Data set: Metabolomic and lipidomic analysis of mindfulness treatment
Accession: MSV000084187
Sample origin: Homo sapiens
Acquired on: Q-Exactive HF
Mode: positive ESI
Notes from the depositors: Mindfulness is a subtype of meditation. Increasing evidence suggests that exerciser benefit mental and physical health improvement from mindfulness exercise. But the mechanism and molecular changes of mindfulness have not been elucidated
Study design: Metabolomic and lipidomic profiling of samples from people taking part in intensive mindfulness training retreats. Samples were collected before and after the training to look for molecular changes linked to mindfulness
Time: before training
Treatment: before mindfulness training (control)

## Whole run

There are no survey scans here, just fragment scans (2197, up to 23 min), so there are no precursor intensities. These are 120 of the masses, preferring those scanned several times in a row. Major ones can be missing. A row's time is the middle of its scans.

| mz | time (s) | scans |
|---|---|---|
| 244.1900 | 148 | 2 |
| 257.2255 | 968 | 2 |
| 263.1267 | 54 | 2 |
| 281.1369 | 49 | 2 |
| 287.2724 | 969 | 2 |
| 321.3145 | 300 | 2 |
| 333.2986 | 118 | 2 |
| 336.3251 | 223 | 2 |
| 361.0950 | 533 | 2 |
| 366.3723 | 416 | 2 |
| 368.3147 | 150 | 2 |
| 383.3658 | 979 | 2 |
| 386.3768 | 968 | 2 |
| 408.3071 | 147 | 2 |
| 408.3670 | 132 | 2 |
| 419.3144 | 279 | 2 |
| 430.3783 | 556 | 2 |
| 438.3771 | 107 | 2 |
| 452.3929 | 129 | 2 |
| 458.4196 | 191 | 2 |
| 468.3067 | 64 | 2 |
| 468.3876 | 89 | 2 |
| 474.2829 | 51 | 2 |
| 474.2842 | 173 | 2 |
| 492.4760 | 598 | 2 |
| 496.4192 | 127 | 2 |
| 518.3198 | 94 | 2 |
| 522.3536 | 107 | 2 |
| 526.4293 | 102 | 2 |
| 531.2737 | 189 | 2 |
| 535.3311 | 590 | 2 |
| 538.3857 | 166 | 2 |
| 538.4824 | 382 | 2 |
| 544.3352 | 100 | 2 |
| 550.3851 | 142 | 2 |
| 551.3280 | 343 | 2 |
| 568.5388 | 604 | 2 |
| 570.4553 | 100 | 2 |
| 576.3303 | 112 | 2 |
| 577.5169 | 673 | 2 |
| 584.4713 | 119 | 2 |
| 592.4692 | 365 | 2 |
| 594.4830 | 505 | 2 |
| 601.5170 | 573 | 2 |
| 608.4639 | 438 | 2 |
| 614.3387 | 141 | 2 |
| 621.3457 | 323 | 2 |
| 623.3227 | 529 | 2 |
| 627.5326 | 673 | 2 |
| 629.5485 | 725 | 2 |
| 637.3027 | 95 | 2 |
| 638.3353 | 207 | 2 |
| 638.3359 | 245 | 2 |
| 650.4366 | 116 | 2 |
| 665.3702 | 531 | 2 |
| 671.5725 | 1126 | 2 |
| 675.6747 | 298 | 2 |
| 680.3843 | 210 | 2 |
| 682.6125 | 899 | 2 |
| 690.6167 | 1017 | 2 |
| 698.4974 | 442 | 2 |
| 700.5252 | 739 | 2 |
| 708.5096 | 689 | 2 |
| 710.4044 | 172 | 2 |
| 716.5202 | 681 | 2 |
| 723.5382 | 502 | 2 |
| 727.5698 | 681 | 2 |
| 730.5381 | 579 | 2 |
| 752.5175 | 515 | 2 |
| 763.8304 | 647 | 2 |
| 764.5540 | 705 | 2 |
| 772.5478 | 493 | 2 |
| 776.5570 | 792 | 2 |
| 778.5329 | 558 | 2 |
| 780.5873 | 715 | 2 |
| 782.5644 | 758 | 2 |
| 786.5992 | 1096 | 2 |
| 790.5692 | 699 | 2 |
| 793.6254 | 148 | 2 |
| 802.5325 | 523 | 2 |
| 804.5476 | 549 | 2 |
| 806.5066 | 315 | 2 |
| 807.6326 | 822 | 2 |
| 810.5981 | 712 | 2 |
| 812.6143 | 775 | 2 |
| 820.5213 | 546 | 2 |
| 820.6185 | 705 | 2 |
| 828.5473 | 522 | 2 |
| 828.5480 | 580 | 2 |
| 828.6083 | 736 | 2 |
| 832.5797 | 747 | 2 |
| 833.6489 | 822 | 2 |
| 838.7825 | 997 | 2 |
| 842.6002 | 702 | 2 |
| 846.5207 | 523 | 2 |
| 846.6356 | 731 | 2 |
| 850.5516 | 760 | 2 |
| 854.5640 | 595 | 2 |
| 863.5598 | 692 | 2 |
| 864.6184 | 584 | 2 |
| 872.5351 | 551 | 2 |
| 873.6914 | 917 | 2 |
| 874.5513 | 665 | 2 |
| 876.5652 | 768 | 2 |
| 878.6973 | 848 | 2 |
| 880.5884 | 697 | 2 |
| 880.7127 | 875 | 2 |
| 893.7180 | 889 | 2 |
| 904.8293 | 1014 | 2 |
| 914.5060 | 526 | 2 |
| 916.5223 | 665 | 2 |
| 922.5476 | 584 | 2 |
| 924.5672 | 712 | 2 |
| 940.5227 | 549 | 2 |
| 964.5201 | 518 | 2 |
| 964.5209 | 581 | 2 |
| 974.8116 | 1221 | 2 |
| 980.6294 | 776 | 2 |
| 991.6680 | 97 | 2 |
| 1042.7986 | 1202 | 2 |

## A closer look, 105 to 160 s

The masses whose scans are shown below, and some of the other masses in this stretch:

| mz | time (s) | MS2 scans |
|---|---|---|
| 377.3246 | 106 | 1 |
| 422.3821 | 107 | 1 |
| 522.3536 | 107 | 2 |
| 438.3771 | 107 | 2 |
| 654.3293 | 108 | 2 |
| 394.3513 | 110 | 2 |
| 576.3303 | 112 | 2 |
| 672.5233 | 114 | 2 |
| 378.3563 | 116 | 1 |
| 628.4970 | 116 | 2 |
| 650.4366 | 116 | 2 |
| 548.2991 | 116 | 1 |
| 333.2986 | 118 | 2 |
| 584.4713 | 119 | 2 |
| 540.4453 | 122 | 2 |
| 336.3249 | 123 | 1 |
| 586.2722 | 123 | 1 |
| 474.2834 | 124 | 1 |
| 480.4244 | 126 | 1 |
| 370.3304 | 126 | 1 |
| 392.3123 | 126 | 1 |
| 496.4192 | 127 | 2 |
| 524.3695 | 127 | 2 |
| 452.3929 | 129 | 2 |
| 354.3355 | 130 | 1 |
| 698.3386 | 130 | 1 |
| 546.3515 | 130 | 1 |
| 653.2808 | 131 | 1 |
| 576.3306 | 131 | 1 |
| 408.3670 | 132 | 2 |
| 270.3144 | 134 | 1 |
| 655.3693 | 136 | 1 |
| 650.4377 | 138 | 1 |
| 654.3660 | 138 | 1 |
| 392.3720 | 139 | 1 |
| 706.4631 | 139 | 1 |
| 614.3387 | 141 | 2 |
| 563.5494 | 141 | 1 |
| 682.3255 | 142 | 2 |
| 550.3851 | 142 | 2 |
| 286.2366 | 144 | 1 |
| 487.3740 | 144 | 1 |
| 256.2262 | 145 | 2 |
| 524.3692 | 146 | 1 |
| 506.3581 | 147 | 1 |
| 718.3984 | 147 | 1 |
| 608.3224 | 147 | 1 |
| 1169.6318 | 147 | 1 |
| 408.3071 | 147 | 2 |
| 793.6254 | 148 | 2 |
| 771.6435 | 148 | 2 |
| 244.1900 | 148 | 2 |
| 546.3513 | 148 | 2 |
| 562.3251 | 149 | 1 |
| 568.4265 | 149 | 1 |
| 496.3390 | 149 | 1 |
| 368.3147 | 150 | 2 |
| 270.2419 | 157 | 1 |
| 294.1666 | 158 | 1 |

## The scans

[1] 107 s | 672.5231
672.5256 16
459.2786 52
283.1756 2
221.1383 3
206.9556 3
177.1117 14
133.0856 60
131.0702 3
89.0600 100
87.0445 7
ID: C34H74NO11+; most likely C34H70O11 as [M+NH4]+. No structure assigned. Class: Organooxygen compounds.
Peaks:
  672.5256 C34H74NO11+ (precursor)
  459.2786 C20H43O11+
  177.1117 C8H17O4+
  133.0856 C6H13O3+
  89.0600 C4H9O2+
  87.0445 C4H7O2+
Candidates for C34H70O11 [M+NH4]+, with the chance of each:
  CCCCCCCCCCCCCCOCCOCCOCCOCCOCCOCCOCCOCCOCCOCCO: 28%
  CCCCCCCCCCCCC(C)OCCOCCOCCOCCOCCOCCOCCOCCOCCOCCO (in silico): 5%
  something else: 67%

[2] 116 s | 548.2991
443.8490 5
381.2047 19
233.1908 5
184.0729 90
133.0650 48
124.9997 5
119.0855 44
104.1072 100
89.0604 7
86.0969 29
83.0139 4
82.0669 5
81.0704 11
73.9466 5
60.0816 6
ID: Low-mass fragments fit 119.0855 C9H11+, 104.1072 C5H14NO+, 86.0969 C5H12N+, 81.0704 C6H9+. Commonly read as 104.1072 (choline), though other structures fit.

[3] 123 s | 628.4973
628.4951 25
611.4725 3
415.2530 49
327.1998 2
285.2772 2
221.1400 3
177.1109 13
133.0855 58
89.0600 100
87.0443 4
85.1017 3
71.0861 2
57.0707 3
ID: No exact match. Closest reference: Polidocanol, CCCCCCCCCCCCOCCOCCOCCOCCOCCOCCOCCOCCOCCO ([M+NH4]+ 600.4681), shifted by +28.0313 (+C2H4). 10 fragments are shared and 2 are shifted. So [M+NH4]+ of C32H66O10. Treat the relationship as a lead only.
Peaks:
  628.4951 C32H70NO10+ (precursor)
  611.4725 C32H67O10+ loss of NH3
  415.2530 C18H39O10+
  133.0855 C6H13O3+
  89.0600 C4H9O2+
  87.0443 C4H7O2+
  85.1017 C6H13+
  71.0861 C5H11+
  57.0707 C4H9+

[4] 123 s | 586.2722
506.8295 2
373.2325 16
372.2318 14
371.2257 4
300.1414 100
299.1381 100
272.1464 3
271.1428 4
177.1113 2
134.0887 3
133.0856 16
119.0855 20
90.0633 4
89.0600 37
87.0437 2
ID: Low-mass fragments fit 119.0855 C9H11+, 89.0600 C4H9O2+. Commonly read as 89.0600 (polyethylene glycol unit), though other structures fit.

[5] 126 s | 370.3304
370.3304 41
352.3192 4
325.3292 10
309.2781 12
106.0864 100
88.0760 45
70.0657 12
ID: Lipid FA 18:1 amide of diethanolamine (C22H43NO3, [M+H]+); chains and positions are not fixed.
Peaks:
  370.3304 C22H44NO3+ (precursor)
  309.2781 C20H37O2+ loss of C2H7NO
  106.0864 C4H12NO2+
  88.0760 C4H10NO+
  70.0657 C4H8N+

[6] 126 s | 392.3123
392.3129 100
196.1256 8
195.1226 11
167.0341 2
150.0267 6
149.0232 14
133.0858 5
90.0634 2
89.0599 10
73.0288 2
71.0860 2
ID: Comes out with scan 5, and the two masses fit one molecule, C22H43NO3, as [M+H]+ there and [M+Na]+ here. The ion is then C22H43NNaO3+.

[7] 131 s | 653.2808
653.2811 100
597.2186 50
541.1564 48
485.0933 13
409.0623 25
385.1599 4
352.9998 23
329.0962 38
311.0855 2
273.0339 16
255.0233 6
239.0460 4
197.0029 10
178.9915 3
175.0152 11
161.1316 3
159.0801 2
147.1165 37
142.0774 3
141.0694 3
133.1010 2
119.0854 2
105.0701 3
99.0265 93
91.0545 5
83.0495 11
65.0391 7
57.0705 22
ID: Low-mass fragments fit 147.1165 C11H15+, 91.0545 C7H7+, 83.0495 C5H7O+, 65.0391 C5H5+, 57.0705 C4H9+.

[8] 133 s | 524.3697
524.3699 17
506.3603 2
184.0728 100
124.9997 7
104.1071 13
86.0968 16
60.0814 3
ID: LPC 18:0, C26H54NO7P, [M+H]+; lysophosphatidylcholine by its class-specific fragments.
Peaks:
  524.3699 C26H55NO7P+ (precursor)
  184.0728 C5H15NO4P+
  124.9997 C2H6O4P+
  104.1071 C5H14NO+
  86.0968 C5H12N+

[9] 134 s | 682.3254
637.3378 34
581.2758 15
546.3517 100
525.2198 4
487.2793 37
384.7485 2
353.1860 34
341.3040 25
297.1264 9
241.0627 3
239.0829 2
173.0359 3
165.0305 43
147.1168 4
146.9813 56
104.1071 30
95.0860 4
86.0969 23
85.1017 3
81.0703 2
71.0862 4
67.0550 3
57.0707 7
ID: Low-mass fragments fit 104.1071 C5H14NO+, 86.0969 C5H12N+. Commonly read as 104.1071 (choline), 86.0969 (leucine or isoleucine immonium), though other structures fit.

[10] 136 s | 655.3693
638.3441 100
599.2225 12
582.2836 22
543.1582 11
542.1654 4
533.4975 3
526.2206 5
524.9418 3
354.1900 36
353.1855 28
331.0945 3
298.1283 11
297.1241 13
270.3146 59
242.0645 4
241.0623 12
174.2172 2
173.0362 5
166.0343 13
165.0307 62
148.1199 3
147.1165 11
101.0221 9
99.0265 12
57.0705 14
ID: Precursor loses NH3 to 638.3441. Low-mass fragments fit 147.1165 C11H15+, 57.0705 C4H9+. Formula candidates: C38H52N2NaO6+, score 0.16.

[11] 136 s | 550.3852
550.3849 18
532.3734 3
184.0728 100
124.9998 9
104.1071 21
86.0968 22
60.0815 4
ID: Lipid: LPC 20:1 (C28H56NO7P, [M+H]+). Double-bond position and branching are not determined.
Peaks:
  550.3849 C28H57NO7P+ (precursor)
  184.0728 C5H15NO4P+
  124.9998 C2H6O4P+
  104.1071 C5H14NO+
  86.0968 C5H12N+
  60.0815 C3H10N+

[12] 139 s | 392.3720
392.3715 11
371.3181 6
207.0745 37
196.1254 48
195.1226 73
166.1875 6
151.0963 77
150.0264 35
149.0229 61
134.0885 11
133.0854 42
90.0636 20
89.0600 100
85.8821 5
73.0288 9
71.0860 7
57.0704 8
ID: [M+NH4]+ of C22H46O4; a weak lead is 2-[2-(2-hexadecoxyethoxy)ethoxy]ethanol, CCCCCCCCCCCCCCCCOCCOCCOCCO or something close to it.

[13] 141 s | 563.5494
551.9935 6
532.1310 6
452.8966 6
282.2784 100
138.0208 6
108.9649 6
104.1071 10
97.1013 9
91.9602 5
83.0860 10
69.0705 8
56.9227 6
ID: Tentative composition C36H71N2O2+.
Peaks:
  282.2784 C18H36NO+
  104.1071 C5H14NO+
  97.1013 C7H13+
  83.0860 C6H11+
  69.0705 C5H9+

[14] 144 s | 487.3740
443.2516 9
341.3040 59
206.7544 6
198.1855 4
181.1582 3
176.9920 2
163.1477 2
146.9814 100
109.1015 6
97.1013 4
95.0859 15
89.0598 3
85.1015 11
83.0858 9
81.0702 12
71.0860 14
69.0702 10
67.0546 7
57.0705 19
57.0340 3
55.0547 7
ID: Low-mass fragments fit 109.1015 C8H13+, 95.0859 C7H11+, 85.1015 C6H13+, 83.0858 C6H11+, 81.0702 C6H9+, 71.0860 C5H11+, 69.0702 C5H9+, 67.0546 C5H7+, 57.0705 C4H9+, 55.0547 C4H7+.

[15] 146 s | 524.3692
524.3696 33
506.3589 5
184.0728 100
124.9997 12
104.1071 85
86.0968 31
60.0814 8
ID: lysophosphatidylcholine; LPC 18:0; C26H54NO7P; [M+H]+. Branching and the place of the chain on the backbone are not determined.
Peaks:
  524.3696 C26H55NO7P+ (precursor)
  506.3589 C26H53NO6P+ loss of H2O
  184.0728 C5H15NO4P+
  124.9997 C2H6O4P+
  104.1071 C5H14NO+
  86.0968 C5H12N+
  60.0814 C3H10N+

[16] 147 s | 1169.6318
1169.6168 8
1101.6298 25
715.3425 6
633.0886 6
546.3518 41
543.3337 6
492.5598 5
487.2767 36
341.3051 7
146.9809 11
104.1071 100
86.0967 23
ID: Low-mass fragments fit 104.1071 C5H14NO+, 86.0967 C5H12N+. Commonly read as 104.1071 (choline), 86.0967 (leucine or isoleucine immonium), though other structures fit.

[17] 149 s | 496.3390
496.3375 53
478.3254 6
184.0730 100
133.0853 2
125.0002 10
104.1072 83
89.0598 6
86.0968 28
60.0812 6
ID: LPC 16:0, C24H50NO7P, [M+H]+; lysophosphatidylcholine by its class-specific fragments. The spectrum gives chain length, not branching or attachment site.
Peaks:
  496.3375 C24H51NO7P+ (precursor)
  184.0730 C5H15NO4P+
  125.0002 C2H6O4P+
  104.1072 C5H14NO+
  86.0968 C5H12N+
  60.0812 C3H10N+

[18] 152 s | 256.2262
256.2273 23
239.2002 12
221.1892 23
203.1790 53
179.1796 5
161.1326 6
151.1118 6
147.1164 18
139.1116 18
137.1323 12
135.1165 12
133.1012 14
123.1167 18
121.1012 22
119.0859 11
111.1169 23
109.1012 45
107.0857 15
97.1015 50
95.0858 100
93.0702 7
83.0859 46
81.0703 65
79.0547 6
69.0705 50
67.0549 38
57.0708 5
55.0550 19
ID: Composition C15H30NO2+; not identified further.
Peaks:
  256.2273 C15H30NO2+ (precursor)
  239.2002 C15H27O2+ loss of NH3
  221.1892 C15H25O+ loss of H2O + NH3
  203.1790 C15H23+ loss of 2 H2O + NH3
  179.1796 C13H23+ loss of C2H7NO2
  161.1326 C12H17+
  139.1116 C9H15O+
  137.1323 C10H17+
  135.1165 C10H15+
  133.1012 C10H13+
  123.1167 C9H15+
  121.1012 C9H13+
  119.0859 C9H11+
  111.1169 C8H15+
  109.1012 C8H13+
  107.0857 C8H11+
  97.1015 C7H13+
  95.0858 C7H11+
  93.0702 C7H9+
  83.0859 C6H11+
  81.0703 C6H9+
  79.0547 C6H7+
  69.0705 C5H9+
  67.0549 C5H7+
  57.0708 C4H9+
  55.0550 C4H7+

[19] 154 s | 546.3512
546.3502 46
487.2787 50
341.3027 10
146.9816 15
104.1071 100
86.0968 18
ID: LPC 18:0, C26H54NO7P, [M+Na]+ (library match). Belongs to lysophosphatidylcholine.
Peaks:
  546.3502 C26H54NNaO7P+ (precursor)
  487.2787 C23H45NaO7P+ loss of C3H9N
  146.9816 C2H5NaO4P+
  104.1071 C5H14NO+
  86.0968 C5H12N+

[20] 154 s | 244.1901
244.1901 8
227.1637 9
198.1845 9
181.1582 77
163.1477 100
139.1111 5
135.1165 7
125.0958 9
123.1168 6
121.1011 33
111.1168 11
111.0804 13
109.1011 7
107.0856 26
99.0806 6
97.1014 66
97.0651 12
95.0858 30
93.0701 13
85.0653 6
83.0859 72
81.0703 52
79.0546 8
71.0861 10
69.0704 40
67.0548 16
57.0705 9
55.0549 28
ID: Composition C13H26NO3+; not identified further.
Peaks:
  244.1901 C13H26NO3+ (precursor)
  227.1637 C13H23O3+ loss of NH3
  198.1845 C12H24NO+ loss of CH2O2
  181.1582 C12H21O+ loss of CH5NO2
  163.1477 C12H19+
  139.1111 C9H15O+
  135.1165 C10H15+
  125.0958 C8H13O+
  123.1168 C9H15+
  121.1011 C9H13+
  111.1168 C8H15+
  111.0804 C7H11O+
  109.1011 C8H13+
  107.0856 C8H11+
  99.0806 C6H11O+
  97.1014 C7H13+
  97.0651 C6H9O+
  95.0858 C7H11+
  93.0701 C7H9+
  85.0653 C5H9O+
  83.0859 C6H11+
  81.0703 C6H9+
  79.0546 C6H7+
  71.0861 C5H11+
  69.0704 C5H9+
  67.0548 C5H7+
  57.0705 C4H9+
  55.0549 C4H7+

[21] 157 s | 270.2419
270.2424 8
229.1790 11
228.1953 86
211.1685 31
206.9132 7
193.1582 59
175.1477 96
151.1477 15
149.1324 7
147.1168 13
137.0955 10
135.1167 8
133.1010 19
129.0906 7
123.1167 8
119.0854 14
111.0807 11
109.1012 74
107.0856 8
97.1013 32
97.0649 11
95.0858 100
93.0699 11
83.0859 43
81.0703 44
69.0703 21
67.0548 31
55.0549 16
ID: Composition C16H32NO2+; not identified further.
Peaks:
  270.2424 C16H32NO2+ (precursor)
  228.1953 C13H26NO2+ loss of C3H6
  211.1685 C13H23O2+ loss of C3H9N
  193.1582 C13H21O+
  175.1477 C13H19+
  151.1477 C11H19+
  147.1168 C11H15+
  137.0955 C9H13O+
  135.1167 C10H15+
  133.1010 C10H13+
  129.0906 C7H13O2+
  123.1167 C9H15+
  119.0854 C9H11+
  111.0807 C7H11O+
  109.1012 C8H13+
  107.0856 C8H11+
  97.1013 C7H13+
  97.0649 C6H9O+
  95.0858 C7H11+
  93.0699 C7H9+
  83.0859 C6H11+
  81.0703 C6H9+
  69.0703 C5H9+
  67.0548 C5H7+
  55.0549 C4H7+

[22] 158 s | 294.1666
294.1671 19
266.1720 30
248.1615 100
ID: Composition C14H25NNaO4+; not identified further. A better scan would help confirm this.
Peaks:
  294.1671 C14H25NNaO4+ (precursor)
  266.1720 C13H25NNaO3+ loss of CO
  248.1615 C13H23NNaO2+ loss of CH2O2

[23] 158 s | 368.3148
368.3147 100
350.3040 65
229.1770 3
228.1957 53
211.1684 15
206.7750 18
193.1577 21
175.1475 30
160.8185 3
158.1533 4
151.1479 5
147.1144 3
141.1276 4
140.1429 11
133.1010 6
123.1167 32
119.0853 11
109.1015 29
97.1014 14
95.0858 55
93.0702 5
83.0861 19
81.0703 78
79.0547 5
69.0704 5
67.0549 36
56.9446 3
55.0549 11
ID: Composition C22H42NO3+; not identified further.
Peaks:
  368.3147 C22H42NO3+ (precursor)
  228.1957 C13H26NO2+
  211.1684 C13H23O2+
  175.1475 C13H19+
  158.1533 C9H20NO+
  151.1479 C11H19+
  141.1276 C9H17O+
  140.1429 C9H18N+
  133.1010 C10H13+
  123.1167 C9H15+
  119.0853 C9H11+
  109.1015 C8H13+
  97.1014 C7H13+
  95.0858 C7H11+
  93.0702 C7H9+
  83.0861 C6H11+
  81.0703 C6H9+
  79.0547 C6H7+
  69.0704 C5H9+
  67.0549 C5H7+
  55.0549 C4H7+

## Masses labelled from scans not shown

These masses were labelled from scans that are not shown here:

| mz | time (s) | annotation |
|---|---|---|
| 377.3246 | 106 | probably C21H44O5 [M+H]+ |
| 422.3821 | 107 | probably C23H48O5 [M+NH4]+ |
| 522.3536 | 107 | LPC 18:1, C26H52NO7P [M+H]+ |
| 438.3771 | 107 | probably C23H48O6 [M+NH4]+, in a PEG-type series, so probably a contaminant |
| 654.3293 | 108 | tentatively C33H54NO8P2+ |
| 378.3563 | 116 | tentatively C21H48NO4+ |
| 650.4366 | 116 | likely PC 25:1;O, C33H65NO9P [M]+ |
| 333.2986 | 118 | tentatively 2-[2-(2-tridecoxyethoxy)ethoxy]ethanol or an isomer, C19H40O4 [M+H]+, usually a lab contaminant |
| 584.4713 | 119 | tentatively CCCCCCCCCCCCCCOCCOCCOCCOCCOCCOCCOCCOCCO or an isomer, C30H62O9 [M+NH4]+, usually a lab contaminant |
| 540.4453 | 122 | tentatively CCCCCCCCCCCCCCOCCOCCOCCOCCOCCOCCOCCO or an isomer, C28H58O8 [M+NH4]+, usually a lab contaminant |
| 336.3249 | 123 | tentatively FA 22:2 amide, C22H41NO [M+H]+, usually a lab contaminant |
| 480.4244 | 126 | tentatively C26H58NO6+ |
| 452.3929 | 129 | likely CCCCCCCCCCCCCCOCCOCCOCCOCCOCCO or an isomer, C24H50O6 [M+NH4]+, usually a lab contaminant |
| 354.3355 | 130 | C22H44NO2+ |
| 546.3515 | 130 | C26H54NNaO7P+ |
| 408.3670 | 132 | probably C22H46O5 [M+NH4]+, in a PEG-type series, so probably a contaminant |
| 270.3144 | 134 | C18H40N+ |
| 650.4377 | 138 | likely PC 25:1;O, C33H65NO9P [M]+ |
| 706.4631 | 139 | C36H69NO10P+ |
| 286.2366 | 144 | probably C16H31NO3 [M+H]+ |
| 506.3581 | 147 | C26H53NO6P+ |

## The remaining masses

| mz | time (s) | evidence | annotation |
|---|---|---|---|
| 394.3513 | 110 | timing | probably [M+NH4]+ of the molecule that gives 377.3246 (C21H44O5) |
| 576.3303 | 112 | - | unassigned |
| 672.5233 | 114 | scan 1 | probably C34H70O11 [M+NH4]+, in a PEG-type series, so probably a contaminant |
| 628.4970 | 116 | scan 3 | probably C32H66O10 [M+NH4]+, in a PEG-type series, so probably a contaminant |
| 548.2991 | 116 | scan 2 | unassigned |
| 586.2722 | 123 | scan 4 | unassigned |
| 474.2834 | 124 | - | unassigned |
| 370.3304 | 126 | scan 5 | FA 18:1 amide of diethanolamine, C22H43NO3 [M+H]+, usually a lab contaminant |
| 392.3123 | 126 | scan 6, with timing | probably [M+Na]+ of the molecule that gives 370.3304 (FA 18:1 amide of diethanolamine), usually a lab contaminant |
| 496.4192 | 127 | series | probably an ethoxylated polymer, in a series 44.026 Da apart in neutral mass |
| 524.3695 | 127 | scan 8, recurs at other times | LPC 18:0, C26H54NO7P [M+H]+ (perhaps background, or a peak's tail) |
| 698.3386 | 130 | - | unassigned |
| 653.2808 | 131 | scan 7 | unassigned |
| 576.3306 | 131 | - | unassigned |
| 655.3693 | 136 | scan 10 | unassigned |
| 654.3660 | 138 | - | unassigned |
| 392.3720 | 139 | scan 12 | tentatively 2-[2-(2-hexadecoxyethoxy)ethoxy]ethanol or an isomer, C22H46O4 [M+NH4]+, usually a lab contaminant |
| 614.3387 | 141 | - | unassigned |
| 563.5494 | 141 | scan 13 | tentatively C36H71N2O2+ |
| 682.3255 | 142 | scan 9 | unassigned |
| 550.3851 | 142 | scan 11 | LPC 20:1, C28H56NO7P [M+H]+ |
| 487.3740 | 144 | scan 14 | unassigned |
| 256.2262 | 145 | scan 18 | C15H30NO2+ |
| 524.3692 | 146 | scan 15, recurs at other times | LPC 18:0, C26H54NO7P [M+H]+ (perhaps background, or a peak's tail) |
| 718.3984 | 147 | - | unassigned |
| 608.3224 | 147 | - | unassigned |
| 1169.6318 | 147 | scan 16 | unassigned |
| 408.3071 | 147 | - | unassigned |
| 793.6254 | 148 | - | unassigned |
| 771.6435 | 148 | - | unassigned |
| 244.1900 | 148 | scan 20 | C13H26NO3+ |
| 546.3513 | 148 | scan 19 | putatively LPC 18:0, C26H54NO7P [M+Na]+ |
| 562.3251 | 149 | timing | probably [M+K]+ of the molecule that gives 546.3513 (putatively LPC 18:0) |
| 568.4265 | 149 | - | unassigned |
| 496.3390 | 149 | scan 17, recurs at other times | LPC 16:0, C24H50NO7P [M+H]+ (perhaps background, or a peak's tail) |
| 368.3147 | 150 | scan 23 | C22H42NO3+ |
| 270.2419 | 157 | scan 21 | C16H32NO2+ |
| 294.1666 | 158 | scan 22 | probably C14H25NNaO4+ |

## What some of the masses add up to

- At 106 s, 2 masses probably come from one molecule, C21H44O5: 377.3246 [M+H]+ and 394.3513 [M+NH4]+.
- At 126 s, 2 masses probably come from one molecule, FA 18:1 amide of diethanolamine (C22H43NO3), usually a lab contaminant: 370.3304 [M+H]+ and 392.3123 [M+Na]+.
- At 148 s, 2 masses probably come from one molecule, putatively LPC 18:0 (C26H54NO7P): 546.3513 [M+Na]+ and 562.3251 [M+K]+.